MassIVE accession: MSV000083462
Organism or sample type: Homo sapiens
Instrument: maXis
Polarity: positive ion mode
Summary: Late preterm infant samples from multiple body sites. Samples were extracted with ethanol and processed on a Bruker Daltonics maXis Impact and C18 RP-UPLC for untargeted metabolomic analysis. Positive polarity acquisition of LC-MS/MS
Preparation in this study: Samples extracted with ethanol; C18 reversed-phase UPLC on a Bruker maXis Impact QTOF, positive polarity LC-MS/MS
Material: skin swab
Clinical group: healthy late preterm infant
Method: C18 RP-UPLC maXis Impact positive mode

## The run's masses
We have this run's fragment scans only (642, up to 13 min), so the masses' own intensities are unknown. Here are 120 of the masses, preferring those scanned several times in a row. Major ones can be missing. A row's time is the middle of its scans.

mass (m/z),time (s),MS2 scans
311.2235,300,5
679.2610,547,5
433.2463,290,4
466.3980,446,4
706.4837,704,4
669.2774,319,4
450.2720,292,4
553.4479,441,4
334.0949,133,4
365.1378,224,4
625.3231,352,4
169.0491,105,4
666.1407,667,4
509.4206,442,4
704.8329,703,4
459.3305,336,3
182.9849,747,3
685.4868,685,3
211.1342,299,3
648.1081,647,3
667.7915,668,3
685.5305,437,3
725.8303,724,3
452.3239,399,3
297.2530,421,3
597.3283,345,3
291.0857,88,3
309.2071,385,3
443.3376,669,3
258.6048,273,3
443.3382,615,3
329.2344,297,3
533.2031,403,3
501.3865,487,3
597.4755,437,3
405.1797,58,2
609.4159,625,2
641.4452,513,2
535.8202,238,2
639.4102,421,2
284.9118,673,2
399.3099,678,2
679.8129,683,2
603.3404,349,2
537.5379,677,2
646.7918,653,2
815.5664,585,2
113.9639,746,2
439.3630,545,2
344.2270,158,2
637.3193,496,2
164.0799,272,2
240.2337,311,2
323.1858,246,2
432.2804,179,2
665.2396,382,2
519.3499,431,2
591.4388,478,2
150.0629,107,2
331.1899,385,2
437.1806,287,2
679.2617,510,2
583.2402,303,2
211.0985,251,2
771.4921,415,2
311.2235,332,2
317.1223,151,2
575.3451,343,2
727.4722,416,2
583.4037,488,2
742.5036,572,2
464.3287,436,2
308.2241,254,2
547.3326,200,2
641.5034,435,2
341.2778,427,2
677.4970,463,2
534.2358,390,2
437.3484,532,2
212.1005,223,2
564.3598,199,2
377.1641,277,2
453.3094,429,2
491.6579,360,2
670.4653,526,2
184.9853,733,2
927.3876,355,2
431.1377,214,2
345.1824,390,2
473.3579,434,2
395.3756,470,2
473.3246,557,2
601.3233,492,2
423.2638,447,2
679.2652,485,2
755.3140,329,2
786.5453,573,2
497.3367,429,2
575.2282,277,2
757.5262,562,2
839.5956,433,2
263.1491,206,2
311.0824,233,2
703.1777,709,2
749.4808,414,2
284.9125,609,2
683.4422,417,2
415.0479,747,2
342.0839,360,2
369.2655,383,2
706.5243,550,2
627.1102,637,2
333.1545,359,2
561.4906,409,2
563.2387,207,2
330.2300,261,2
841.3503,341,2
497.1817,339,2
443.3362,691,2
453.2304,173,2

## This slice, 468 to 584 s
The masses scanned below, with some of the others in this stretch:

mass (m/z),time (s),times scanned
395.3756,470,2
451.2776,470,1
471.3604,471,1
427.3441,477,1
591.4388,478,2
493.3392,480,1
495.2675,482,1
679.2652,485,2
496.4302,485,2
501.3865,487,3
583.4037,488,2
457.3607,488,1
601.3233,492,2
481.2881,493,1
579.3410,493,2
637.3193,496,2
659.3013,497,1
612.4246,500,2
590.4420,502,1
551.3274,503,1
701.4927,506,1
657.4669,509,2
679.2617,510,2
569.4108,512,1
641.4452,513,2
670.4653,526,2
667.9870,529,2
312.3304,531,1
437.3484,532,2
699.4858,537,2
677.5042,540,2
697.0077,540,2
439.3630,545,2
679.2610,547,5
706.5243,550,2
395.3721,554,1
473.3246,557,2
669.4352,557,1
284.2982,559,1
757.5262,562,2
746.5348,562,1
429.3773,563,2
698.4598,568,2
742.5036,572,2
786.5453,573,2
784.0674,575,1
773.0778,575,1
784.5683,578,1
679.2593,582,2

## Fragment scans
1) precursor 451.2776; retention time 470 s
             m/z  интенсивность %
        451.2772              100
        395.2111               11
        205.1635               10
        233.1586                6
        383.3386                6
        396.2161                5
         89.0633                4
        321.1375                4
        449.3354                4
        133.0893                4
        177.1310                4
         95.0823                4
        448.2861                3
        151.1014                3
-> Ion formula probably C27H40NaO4+. This ion alone may not settle the call.

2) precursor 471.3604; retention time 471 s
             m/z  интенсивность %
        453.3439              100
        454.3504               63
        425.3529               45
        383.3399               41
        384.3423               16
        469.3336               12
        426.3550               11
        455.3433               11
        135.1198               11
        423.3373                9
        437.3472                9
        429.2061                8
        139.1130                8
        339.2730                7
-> Ion formula probably C29H47N2O3+. This scan alone may not settle the call. (p = 0.87).
Fragment ions: 453.3439 C29H45N2O2+; 425.3529 C28H45N2O+; 423.3373 C28H43N2O+; 139.1130 C9H15O+

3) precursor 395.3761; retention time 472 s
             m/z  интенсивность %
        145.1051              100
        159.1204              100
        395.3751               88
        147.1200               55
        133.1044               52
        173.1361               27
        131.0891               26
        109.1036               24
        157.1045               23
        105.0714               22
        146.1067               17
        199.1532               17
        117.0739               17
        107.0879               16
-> Unknown.

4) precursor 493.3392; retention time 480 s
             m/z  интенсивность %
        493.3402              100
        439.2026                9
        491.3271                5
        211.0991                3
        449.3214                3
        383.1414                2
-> Ion formula probably C29H46N2NaO3+. This ion alone may not settle the call.

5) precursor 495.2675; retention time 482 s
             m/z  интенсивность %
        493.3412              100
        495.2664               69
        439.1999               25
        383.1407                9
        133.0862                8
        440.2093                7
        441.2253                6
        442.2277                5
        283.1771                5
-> Ion formula C30H40O4P+; adduct and structure open. This scan alone may not settle the call.

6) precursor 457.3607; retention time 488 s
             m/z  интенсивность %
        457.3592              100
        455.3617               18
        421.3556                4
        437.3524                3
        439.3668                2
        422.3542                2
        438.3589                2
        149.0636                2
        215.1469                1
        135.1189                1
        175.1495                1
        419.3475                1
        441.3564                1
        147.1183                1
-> Ion formula probably C30H47O3+. The selected precursor is its M+2 isotope peak.

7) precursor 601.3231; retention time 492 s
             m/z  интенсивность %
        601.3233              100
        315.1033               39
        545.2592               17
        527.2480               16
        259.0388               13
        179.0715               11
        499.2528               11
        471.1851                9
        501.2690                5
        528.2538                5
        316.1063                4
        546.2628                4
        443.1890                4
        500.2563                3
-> Precursor loses C4H8 to 545.2592. Candidate ion formulas, none certain: C30H49O12+ 0.35.

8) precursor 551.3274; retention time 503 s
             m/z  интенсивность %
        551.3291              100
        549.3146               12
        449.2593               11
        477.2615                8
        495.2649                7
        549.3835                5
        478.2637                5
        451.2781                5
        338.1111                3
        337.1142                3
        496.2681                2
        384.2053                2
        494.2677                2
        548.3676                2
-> Ion formula probably C33H44FN2O4+. This scan alone may not settle the call. (p = 0.72).
Fragment ions: 551.3291 precursor; 495.2649 C29H36FN2O4+; 494.2677 C30H37FNO4+
Ranked candidates for C33H43FN2O4 [M+H]+: Cc1nc2c(cc(C3CCC(C)(C)CC3)n2C)c(-c2cc(F)c3c(c2C)CCCO3)c1C(OC(C)(C)C)C(=O)O, p=0.27; none of these, p=0.73

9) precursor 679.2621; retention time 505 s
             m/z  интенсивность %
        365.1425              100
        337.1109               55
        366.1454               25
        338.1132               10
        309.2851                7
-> Candidate ion formulas, none certain: C33H43O15+ 0.37.

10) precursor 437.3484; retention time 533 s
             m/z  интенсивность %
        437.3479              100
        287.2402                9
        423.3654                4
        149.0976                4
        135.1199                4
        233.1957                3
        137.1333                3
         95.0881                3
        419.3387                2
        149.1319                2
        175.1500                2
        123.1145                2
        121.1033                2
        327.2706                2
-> Precursor loses H2O to 419.3387. Low-mass fragments fit 137.1333 C10H17+.

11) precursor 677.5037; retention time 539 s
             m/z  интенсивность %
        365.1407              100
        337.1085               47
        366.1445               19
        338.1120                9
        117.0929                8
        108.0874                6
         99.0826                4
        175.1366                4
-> Ion formula probably C37H70N2NaO7+. This scan alone may not settle the call.

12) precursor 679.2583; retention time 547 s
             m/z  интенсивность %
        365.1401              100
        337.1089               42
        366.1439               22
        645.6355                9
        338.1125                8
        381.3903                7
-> Candidate ion formulas, none certain: C33H43O15+ 0.48.

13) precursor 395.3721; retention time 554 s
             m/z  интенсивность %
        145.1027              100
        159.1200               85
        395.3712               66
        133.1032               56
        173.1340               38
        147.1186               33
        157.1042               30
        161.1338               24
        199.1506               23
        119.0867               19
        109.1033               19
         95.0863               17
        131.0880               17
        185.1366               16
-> Ion formula probably C29H47+. (p = 0.88).
Fragment ions: 395.3712 precursor; 199.1506 C15H19+; 173.1340 C13H17+; 161.1338 C12H17+; 147.1186 C11H15+; 145.1027 C11H13+; 133.1032 C10H13+; 119.0867 C9H11+; 109.1033 C8H13+; 95.0863 C7H11+
Ranked candidates: Ikshusterol, CCC(CCC(C)C1CCC2C3C(O)C=C4CC(O)CCC4(C)C3CCC12C)C(C)C as [M+H-2H2O]+, p=0.19; Stigmast-4-ene-3,6-diol, CCC(CCC(C)C1CCC2C3CC(O)C4=CC(O)CCC4(C)C3CCC12C)C(C)C as [M+H-2H2O]+, p=0.04; CCC(CCC(C)C1CCC2C3C=CC4=CC=CCC4(C)C3CCC12C)C(C)C as [M+H]+, p=0.04; none of these, p=0.73

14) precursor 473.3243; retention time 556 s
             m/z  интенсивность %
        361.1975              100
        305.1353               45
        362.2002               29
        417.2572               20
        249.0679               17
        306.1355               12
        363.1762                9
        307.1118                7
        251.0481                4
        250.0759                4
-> Ion formula probably C29H46O3P+. This scan alone may not settle the call. (p = 0.75).
Fragment ions: 417.2572 C25H38O3P+; 361.1975 C21H30O3P+
Ranked candidates for C29H45O3P [M+H]+: CC(C)(C)c1ccc(OP(C)(=O)Oc2ccc(C(C)(C)C)cc2C(C)(C)C)c(C(C)(C)C)c1, p=0.18; bis(2,4-ditert-butylphenyl) methyl phosphite, COP(Oc1ccc(C(C)(C)C)cc1C(C)(C)C)Oc1ccc(C(C)(C)C)cc1C(C)(C)C, p=0.10; Cc1cc(C(C)(C)C)c(OP(O)Oc2ccc(C(C)(C)C)cc2C(C)(C)C)c(C(C)(C)C)c1, p=0.08; none of these, p=0.64

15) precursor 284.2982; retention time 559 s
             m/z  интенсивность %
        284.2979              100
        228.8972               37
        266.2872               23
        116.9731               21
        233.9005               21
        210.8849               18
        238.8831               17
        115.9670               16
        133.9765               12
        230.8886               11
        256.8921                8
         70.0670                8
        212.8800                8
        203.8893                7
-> Ion formula probably C18H38NO+. This scan alone may not settle the call. Some main peaks are unassigned, so the spectrum may be mixed.

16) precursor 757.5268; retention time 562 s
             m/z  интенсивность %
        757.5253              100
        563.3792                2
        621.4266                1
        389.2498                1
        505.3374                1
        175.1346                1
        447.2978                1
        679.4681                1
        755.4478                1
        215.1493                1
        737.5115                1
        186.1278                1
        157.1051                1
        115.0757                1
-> Ion formula probably C42H75N2NaO6P+. This ion alone may not settle the call. (p = 0.86).
Fragment ions: 757.5253 precursor; 115.0757 C6H11O2+

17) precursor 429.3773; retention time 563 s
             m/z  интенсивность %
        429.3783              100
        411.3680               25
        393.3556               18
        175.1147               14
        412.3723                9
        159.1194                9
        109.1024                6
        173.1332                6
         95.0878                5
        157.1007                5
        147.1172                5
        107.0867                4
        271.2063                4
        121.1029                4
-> Ion formula C29H49O2+; adduct and structure open. This scan alone may not settle the call. (p = 0.94).
Fragment ions: 429.3783 precursor; 393.3556 C29H45+; 271.2063 C19H27O+; 173.1332 C13H17+; 157.1007 C12H13+; 147.1172 C11H15+; 121.1029 C9H13+; 109.1024 C8H13+; 107.0867 C8H11+

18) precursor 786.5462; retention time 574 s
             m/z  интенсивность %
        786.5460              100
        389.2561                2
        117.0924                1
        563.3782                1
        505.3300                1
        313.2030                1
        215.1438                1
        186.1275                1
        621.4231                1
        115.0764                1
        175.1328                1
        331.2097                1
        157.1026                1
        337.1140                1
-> Ion formula probably C44H78NNaO7P+. This ion alone may not settle the call. (p = 0.72).
Fragment ions: 786.5460 precursor; 215.1438 C15H19O+; 175.1328 C9H19O3+; 157.1026 C12H13+; 117.0924 C6H13O2+; 115.0764 C6H11O2+

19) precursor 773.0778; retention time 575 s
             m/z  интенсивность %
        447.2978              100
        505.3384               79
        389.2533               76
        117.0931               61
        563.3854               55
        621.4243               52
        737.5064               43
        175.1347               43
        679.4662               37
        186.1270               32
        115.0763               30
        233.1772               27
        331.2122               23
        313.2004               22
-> Low-mass fragments fit 117.0931 C6H13O2+.

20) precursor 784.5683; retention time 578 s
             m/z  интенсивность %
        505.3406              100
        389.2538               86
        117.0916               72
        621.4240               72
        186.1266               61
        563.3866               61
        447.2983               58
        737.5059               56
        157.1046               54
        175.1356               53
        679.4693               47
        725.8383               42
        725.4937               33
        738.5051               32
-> Ion formula probably C44H83NO6PS+. This scan alone may not settle the call. (p = 0.71).
Fragment ions: 725.4937 C41H74O6PS+; 389.2538 C24H37O2S+; 186.1266 C13H16N+; 157.1046 C9H17S+; 117.0916 C6H13O2+

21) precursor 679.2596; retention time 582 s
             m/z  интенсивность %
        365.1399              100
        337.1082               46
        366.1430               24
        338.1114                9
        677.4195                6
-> Candidate ion formulas, none certain: C33H43O15+ 0.39.

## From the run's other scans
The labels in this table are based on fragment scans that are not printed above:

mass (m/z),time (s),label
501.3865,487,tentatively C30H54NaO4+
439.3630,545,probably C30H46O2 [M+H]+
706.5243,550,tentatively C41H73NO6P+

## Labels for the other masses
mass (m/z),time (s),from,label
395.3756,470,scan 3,not assigned
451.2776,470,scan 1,tentatively C27H40NaO4+
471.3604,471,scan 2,tentatively C29H47N2O3+
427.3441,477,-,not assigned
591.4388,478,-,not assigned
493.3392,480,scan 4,tentatively C29H46N2NaO3+
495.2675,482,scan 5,probably C30H40O4P+
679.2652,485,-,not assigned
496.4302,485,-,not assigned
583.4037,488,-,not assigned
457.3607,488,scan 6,perhaps an isotope peak of C30H47O3+
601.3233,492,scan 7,not assigned
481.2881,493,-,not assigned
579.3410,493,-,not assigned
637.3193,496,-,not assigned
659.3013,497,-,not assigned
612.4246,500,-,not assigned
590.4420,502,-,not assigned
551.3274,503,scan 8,tentatively C33H44FN2O4+
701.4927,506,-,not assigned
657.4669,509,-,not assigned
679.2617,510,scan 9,not assigned
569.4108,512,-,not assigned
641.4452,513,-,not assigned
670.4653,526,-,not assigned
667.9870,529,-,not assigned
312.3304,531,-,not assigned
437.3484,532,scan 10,not assigned
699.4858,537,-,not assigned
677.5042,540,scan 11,tentatively C37H70N2NaO7+
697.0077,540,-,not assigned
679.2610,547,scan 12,not assigned
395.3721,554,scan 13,tentatively C29H47+
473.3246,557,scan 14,tentatively C29H46O3P+
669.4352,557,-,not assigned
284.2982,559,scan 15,tentatively C18H38NO+ (the spectrum may be mixed)
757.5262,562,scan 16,tentatively C42H75N2NaO6P+
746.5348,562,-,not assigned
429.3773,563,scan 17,probably C29H49O2+
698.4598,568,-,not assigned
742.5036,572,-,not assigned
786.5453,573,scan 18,tentatively C44H78NNaO7P+
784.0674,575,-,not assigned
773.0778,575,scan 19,not assigned
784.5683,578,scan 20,tentatively C44H83NO6PS+
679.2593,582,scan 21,not assigned